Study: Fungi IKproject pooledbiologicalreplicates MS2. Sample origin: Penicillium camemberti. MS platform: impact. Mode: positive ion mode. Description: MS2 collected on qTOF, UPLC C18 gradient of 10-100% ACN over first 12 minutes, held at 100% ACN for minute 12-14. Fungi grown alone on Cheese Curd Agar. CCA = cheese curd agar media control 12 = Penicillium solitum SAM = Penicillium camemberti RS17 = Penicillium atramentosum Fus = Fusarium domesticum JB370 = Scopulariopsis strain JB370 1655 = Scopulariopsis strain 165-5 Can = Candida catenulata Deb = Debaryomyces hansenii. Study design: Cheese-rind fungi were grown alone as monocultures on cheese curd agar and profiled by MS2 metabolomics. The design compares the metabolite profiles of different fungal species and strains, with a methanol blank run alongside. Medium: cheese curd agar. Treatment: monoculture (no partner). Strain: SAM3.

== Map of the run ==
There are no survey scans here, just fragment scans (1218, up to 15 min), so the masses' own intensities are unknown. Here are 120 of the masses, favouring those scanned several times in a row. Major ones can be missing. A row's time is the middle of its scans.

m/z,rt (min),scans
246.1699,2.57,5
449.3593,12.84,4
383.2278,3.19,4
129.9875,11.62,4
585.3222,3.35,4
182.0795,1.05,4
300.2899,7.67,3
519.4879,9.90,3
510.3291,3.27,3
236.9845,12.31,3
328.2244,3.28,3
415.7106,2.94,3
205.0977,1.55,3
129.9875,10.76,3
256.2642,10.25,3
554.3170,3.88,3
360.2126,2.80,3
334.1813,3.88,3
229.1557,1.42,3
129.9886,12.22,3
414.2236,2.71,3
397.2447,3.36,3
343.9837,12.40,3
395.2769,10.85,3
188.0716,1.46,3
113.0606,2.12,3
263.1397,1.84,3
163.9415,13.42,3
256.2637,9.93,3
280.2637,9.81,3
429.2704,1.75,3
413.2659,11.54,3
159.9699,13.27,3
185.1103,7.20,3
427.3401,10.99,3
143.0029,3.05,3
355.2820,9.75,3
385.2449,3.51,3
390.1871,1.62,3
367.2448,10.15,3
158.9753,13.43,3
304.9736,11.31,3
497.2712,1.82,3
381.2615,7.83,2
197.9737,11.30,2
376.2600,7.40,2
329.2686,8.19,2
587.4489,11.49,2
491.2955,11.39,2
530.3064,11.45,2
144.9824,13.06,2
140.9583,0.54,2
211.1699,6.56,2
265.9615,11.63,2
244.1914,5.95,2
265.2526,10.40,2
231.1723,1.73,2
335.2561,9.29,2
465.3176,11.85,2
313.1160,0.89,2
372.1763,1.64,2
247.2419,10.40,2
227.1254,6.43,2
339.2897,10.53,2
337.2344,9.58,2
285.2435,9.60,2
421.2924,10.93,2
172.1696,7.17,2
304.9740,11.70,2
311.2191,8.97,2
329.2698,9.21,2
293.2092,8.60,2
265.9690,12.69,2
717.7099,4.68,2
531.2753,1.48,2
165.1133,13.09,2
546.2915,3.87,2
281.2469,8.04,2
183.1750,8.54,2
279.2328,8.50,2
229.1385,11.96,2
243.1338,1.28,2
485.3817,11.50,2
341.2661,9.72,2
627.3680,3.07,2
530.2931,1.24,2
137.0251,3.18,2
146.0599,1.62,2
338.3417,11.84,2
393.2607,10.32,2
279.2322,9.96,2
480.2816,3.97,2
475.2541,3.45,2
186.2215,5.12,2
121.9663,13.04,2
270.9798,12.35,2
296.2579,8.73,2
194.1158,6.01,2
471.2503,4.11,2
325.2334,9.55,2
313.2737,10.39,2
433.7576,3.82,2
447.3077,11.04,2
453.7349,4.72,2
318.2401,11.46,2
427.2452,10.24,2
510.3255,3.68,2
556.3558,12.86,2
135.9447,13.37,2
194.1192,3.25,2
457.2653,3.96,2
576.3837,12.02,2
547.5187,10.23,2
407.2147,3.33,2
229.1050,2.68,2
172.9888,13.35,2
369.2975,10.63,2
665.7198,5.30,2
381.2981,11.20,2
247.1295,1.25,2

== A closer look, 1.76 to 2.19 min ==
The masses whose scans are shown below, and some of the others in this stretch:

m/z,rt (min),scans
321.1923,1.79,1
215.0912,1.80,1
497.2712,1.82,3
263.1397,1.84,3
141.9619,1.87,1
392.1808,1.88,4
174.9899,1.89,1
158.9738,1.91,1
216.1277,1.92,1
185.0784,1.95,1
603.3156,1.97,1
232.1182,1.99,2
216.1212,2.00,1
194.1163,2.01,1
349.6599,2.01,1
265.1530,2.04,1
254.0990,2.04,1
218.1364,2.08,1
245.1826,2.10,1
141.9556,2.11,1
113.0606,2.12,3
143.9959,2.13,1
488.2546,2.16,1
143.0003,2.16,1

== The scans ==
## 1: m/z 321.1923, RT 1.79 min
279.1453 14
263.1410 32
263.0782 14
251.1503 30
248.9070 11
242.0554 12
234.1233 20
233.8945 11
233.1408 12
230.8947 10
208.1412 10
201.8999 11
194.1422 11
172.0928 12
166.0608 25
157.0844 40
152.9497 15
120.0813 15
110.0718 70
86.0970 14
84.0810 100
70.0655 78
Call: Ion formula probably C16H25N4O3+.
Annotated peaks: 70.0655 C4H8N+; 84.0810 C5H10N+; 86.0970 C5H12N+; 110.0718 C5H8N3+; 120.0813 C8H10N+; 166.0608 C7H8N3O2+; 194.1422 C11H18N2O+•; 233.1408 C12H17N4O+ loss of C4H8O2; 234.1233 C12H16N3O2+ loss of C4H9NO; 251.1503 C12H19N4O2+ loss of C4H6O; 263.1410 C14H19N2O3+ loss of C2H6N2; 279.1453 C13H19N4O3+ loss of C3H6

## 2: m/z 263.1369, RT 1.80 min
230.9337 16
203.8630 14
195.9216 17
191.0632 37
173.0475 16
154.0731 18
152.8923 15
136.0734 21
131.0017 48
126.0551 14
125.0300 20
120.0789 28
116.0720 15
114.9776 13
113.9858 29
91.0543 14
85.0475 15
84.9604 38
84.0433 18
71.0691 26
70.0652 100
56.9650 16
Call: Small ions: 116.0720 C5H10NO2+, 91.0543 C7H7+, 70.0652 C4H8N+. Possible markers: 70.0652 (proline immonium).

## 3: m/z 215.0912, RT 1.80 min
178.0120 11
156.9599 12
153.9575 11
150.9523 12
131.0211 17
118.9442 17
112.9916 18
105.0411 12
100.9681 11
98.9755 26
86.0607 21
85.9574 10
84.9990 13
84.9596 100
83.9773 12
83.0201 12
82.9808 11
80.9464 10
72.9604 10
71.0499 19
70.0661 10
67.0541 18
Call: Small ions: 86.0607 C4H8NO+, 71.0499 C4H7O+, 70.0661 C4H8N+, 67.0541 C5H7+.

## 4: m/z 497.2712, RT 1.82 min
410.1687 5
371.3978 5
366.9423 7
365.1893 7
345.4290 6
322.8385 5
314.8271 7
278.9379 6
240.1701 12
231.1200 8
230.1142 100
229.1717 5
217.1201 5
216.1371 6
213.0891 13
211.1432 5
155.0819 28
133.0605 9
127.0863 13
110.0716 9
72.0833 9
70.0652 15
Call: Ion formula probably C22H37N6O7+.
Annotated peaks: 70.0652 C4H8N+; 110.0716 C5H8N3+; 127.0863 C6H11N2O+; 133.0605 C4H9N2O3+; 155.0819 C7H11N2O2+; 229.1717 C15H21N2+; 230.1142 C9H16N3O4+; 410.1687 C17H24N5O7+ loss of C5H13N
Possible structures for C22H36N6O7 [M+H]+ (probability): CCC(C)C(NC(=O)C1CCCN1C(=O)CN)C(=O)N1CCCC1C(=O)NC(CC(N)=O)C(=O)O: 0.21; CCC(C)C(NC(=O)CNC(=O)C1CCCN1)C(=O)N1CCCC1C(=O)NC(CC(N)=O)C(=O)O (in silico): 0.04; something else: 0.75

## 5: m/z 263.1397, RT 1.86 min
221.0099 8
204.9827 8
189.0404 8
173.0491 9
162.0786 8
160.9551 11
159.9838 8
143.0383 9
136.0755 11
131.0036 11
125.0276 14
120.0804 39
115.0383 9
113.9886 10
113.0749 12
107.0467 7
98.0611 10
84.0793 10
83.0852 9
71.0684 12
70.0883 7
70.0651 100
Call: Likely formula C14H18N2O3 ([M+H]+, ion C14H19N2O3+). Likely class: Carboxylic acids and derivatives.
Annotated peaks: 70.0651 C4H8N+; 83.0852 C6H11+; 98.0611 C5H8NO+; 115.0383 C5H7O3+; 120.0804 C8H10N+; 136.0755 C8H10NO+

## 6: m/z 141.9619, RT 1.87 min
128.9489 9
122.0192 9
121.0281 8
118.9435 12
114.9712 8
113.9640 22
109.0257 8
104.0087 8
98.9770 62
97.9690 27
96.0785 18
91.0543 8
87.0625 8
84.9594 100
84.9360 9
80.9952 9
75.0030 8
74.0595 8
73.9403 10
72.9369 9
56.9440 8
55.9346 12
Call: Unknown.

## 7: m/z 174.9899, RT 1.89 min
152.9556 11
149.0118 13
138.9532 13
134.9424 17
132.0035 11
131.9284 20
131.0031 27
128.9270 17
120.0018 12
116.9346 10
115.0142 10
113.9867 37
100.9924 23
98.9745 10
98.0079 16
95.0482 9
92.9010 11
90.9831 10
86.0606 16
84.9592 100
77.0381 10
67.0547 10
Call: No annotation.

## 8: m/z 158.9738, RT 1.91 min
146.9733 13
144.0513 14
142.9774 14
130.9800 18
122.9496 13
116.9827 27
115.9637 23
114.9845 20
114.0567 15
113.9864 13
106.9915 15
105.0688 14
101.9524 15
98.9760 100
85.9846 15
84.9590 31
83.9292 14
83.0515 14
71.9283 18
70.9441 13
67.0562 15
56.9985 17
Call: Precursor loses CO to 130.9800, CO2 to 114.9845.

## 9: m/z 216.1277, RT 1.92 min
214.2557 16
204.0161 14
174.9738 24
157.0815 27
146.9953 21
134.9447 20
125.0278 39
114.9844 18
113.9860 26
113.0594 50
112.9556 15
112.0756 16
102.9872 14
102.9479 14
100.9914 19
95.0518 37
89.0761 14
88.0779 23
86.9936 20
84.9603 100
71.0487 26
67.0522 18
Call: No annotation.

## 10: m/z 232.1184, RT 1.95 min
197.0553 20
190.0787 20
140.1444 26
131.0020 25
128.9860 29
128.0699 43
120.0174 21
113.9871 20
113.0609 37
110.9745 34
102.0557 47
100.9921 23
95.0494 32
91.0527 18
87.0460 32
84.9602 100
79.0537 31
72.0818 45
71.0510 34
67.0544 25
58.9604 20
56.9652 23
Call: Ion formula probably C10H18NO5+. Much of the strong signal is not assigned to this ion.

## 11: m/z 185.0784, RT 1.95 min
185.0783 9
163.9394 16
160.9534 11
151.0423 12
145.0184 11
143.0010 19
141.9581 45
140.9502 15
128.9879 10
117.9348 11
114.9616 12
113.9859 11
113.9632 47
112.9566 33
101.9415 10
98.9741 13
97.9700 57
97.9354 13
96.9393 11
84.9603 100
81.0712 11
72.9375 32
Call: Ion formula probably C7H14NaO4+. The call may need more than this one scan. Much of the strong signal is not assigned to this ion.

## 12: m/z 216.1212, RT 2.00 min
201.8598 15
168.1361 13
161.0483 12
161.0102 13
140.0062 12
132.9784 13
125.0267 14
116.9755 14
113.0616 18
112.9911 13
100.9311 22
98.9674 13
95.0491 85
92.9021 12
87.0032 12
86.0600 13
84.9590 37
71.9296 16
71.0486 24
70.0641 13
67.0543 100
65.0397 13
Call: Precursor loses C6H10O4 to 70.0641. Small ions: 86.0600 C4H8NO+, 67.0543 C5H7+.

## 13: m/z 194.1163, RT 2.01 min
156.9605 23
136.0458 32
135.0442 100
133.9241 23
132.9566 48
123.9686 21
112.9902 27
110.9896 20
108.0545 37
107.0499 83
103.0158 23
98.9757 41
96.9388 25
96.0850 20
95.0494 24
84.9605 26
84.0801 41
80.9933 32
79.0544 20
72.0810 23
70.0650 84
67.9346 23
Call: Ion formula probably C11H16NO2+. The call may need more than this one scan. Much of the strong signal is not assigned to this ion.

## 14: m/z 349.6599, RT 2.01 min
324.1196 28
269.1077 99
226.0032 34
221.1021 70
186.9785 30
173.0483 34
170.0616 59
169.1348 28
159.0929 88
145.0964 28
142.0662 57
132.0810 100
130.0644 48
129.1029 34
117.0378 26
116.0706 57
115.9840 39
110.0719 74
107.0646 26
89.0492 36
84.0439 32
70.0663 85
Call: Small ions: 142.0662 C10H8N+, 132.0810 C9H10N+, 116.0706 C5H10NO2+, 70.0663 C4H8N+. Possible markers: 70.0663 (proline immonium).

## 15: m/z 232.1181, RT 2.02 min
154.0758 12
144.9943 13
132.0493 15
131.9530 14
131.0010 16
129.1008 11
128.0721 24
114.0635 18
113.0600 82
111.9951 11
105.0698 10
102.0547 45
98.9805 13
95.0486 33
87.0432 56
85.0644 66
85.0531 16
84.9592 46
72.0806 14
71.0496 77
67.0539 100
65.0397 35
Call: Ion formula probably C10H18NO5+.
Annotated peaks: 65.0397 C5H5+; 67.0539 C5H7+; 71.0496 C4H7O+; 72.0806 C4H10N+; 85.0644 C5H9O+; 95.0486 C6H7O+; 102.0547 C4H8NO2+; 105.0698 C8H9+; 113.0600 C6H9O2+; 128.0721 C6H10NO2+

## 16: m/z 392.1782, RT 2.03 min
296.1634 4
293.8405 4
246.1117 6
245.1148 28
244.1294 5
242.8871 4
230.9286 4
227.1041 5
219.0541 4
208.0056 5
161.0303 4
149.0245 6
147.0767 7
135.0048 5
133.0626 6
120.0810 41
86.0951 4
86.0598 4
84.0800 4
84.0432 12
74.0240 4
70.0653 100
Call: Small ions: 147.0767 C5H11N2O3+, 120.0810 C8H10N+, 70.0653 C4H8N+. Possible markers: 120.0810 (phenylalanine immonium), 70.0653 (proline immonium).

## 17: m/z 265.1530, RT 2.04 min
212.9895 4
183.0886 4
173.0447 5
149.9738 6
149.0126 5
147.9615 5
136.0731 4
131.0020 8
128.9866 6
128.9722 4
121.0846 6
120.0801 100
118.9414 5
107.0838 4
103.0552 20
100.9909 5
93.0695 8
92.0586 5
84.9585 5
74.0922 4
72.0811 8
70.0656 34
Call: Small ions: 72.0811 C4H10N+, 70.0656 C4H8N+. Possible markers: 70.0656 (proline immonium). Formula candidates: C14H21N2O3+ 0.10. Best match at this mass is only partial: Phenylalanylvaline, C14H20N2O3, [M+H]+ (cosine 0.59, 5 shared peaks).

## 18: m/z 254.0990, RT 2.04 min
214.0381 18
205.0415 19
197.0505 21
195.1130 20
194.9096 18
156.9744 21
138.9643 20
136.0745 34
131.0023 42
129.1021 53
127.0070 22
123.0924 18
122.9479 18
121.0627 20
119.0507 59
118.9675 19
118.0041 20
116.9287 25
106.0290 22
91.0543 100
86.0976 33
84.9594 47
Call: Ion formula probably C10H17NNaO5+. This ion alone may not settle the call. Much of the strong signal is not assigned to this ion.

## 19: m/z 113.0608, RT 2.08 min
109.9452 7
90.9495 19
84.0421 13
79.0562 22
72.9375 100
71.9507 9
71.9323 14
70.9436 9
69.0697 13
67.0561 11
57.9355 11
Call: Precursor loses CH2O2 to 67.0561. Small ions: 69.0697 C5H9+.

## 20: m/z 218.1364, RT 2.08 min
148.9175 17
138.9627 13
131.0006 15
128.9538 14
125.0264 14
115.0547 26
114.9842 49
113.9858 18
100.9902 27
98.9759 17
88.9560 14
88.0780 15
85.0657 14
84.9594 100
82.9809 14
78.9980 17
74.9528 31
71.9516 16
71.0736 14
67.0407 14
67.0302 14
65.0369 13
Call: Unknown.

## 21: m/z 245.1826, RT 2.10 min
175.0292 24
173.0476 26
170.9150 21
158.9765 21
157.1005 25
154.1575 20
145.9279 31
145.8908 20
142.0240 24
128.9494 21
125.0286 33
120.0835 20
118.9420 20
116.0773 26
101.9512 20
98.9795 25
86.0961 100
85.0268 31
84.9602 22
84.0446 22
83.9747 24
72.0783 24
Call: Unknown.

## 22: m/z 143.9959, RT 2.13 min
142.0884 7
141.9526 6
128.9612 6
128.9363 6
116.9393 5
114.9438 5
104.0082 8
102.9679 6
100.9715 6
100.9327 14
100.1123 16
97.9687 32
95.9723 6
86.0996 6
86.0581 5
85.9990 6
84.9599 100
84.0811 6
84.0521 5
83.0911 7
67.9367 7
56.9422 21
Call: Not annotated.

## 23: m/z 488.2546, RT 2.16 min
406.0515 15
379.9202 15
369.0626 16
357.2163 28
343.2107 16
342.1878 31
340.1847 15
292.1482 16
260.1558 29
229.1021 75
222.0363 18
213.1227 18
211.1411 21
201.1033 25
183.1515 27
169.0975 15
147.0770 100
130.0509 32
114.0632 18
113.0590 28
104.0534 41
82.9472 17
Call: Ion formula probably C21H38N5O6S+.
Annotated peaks: 104.0534 C4H10NS+; 130.0509 C5H8NO3+; 147.0770 C5H11N2O3+; 169.0975 C8H13N2O2+; 201.1033 C12H13N2O+; 211.1411 C6H19N4O4+; 222.0363 C11H10O3S+•; 260.1558 C10H22N5OS+; 292.1482 C15H22N3OS+; 340.1847 C20H26N3S+

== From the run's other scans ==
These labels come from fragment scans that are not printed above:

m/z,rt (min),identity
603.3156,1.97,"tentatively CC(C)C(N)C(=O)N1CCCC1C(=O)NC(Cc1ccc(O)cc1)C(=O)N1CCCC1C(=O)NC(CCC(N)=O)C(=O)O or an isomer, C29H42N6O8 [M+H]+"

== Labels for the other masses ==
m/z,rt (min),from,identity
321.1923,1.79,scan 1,tentatively C16H25N4O3+
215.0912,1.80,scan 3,unlabelled
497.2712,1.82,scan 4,tentatively C22H37N6O7+
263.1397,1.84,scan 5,probably C14H18N2O3 [M+H]+
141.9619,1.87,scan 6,unlabelled
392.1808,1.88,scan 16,unlabelled
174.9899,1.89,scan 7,unlabelled
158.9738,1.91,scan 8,unlabelled
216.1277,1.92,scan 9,unlabelled
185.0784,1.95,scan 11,tentatively C7H14NaO4+ (the spectrum may be mixed)
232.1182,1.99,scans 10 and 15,tentatively C10H18NO5+ (the spectrum may be mixed)
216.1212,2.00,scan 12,unlabelled
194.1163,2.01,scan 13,tentatively C11H16NO2+ (the spectrum may be mixed)
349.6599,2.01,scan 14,unlabelled
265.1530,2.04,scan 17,unlabelled
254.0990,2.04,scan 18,tentatively C10H17NNaO5+ (the spectrum may be mixed)
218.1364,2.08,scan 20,unlabelled
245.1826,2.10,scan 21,unlabelled
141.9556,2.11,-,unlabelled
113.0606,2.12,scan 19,unlabelled
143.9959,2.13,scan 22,unlabelled
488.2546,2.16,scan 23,tentatively C21H38N5O6S+
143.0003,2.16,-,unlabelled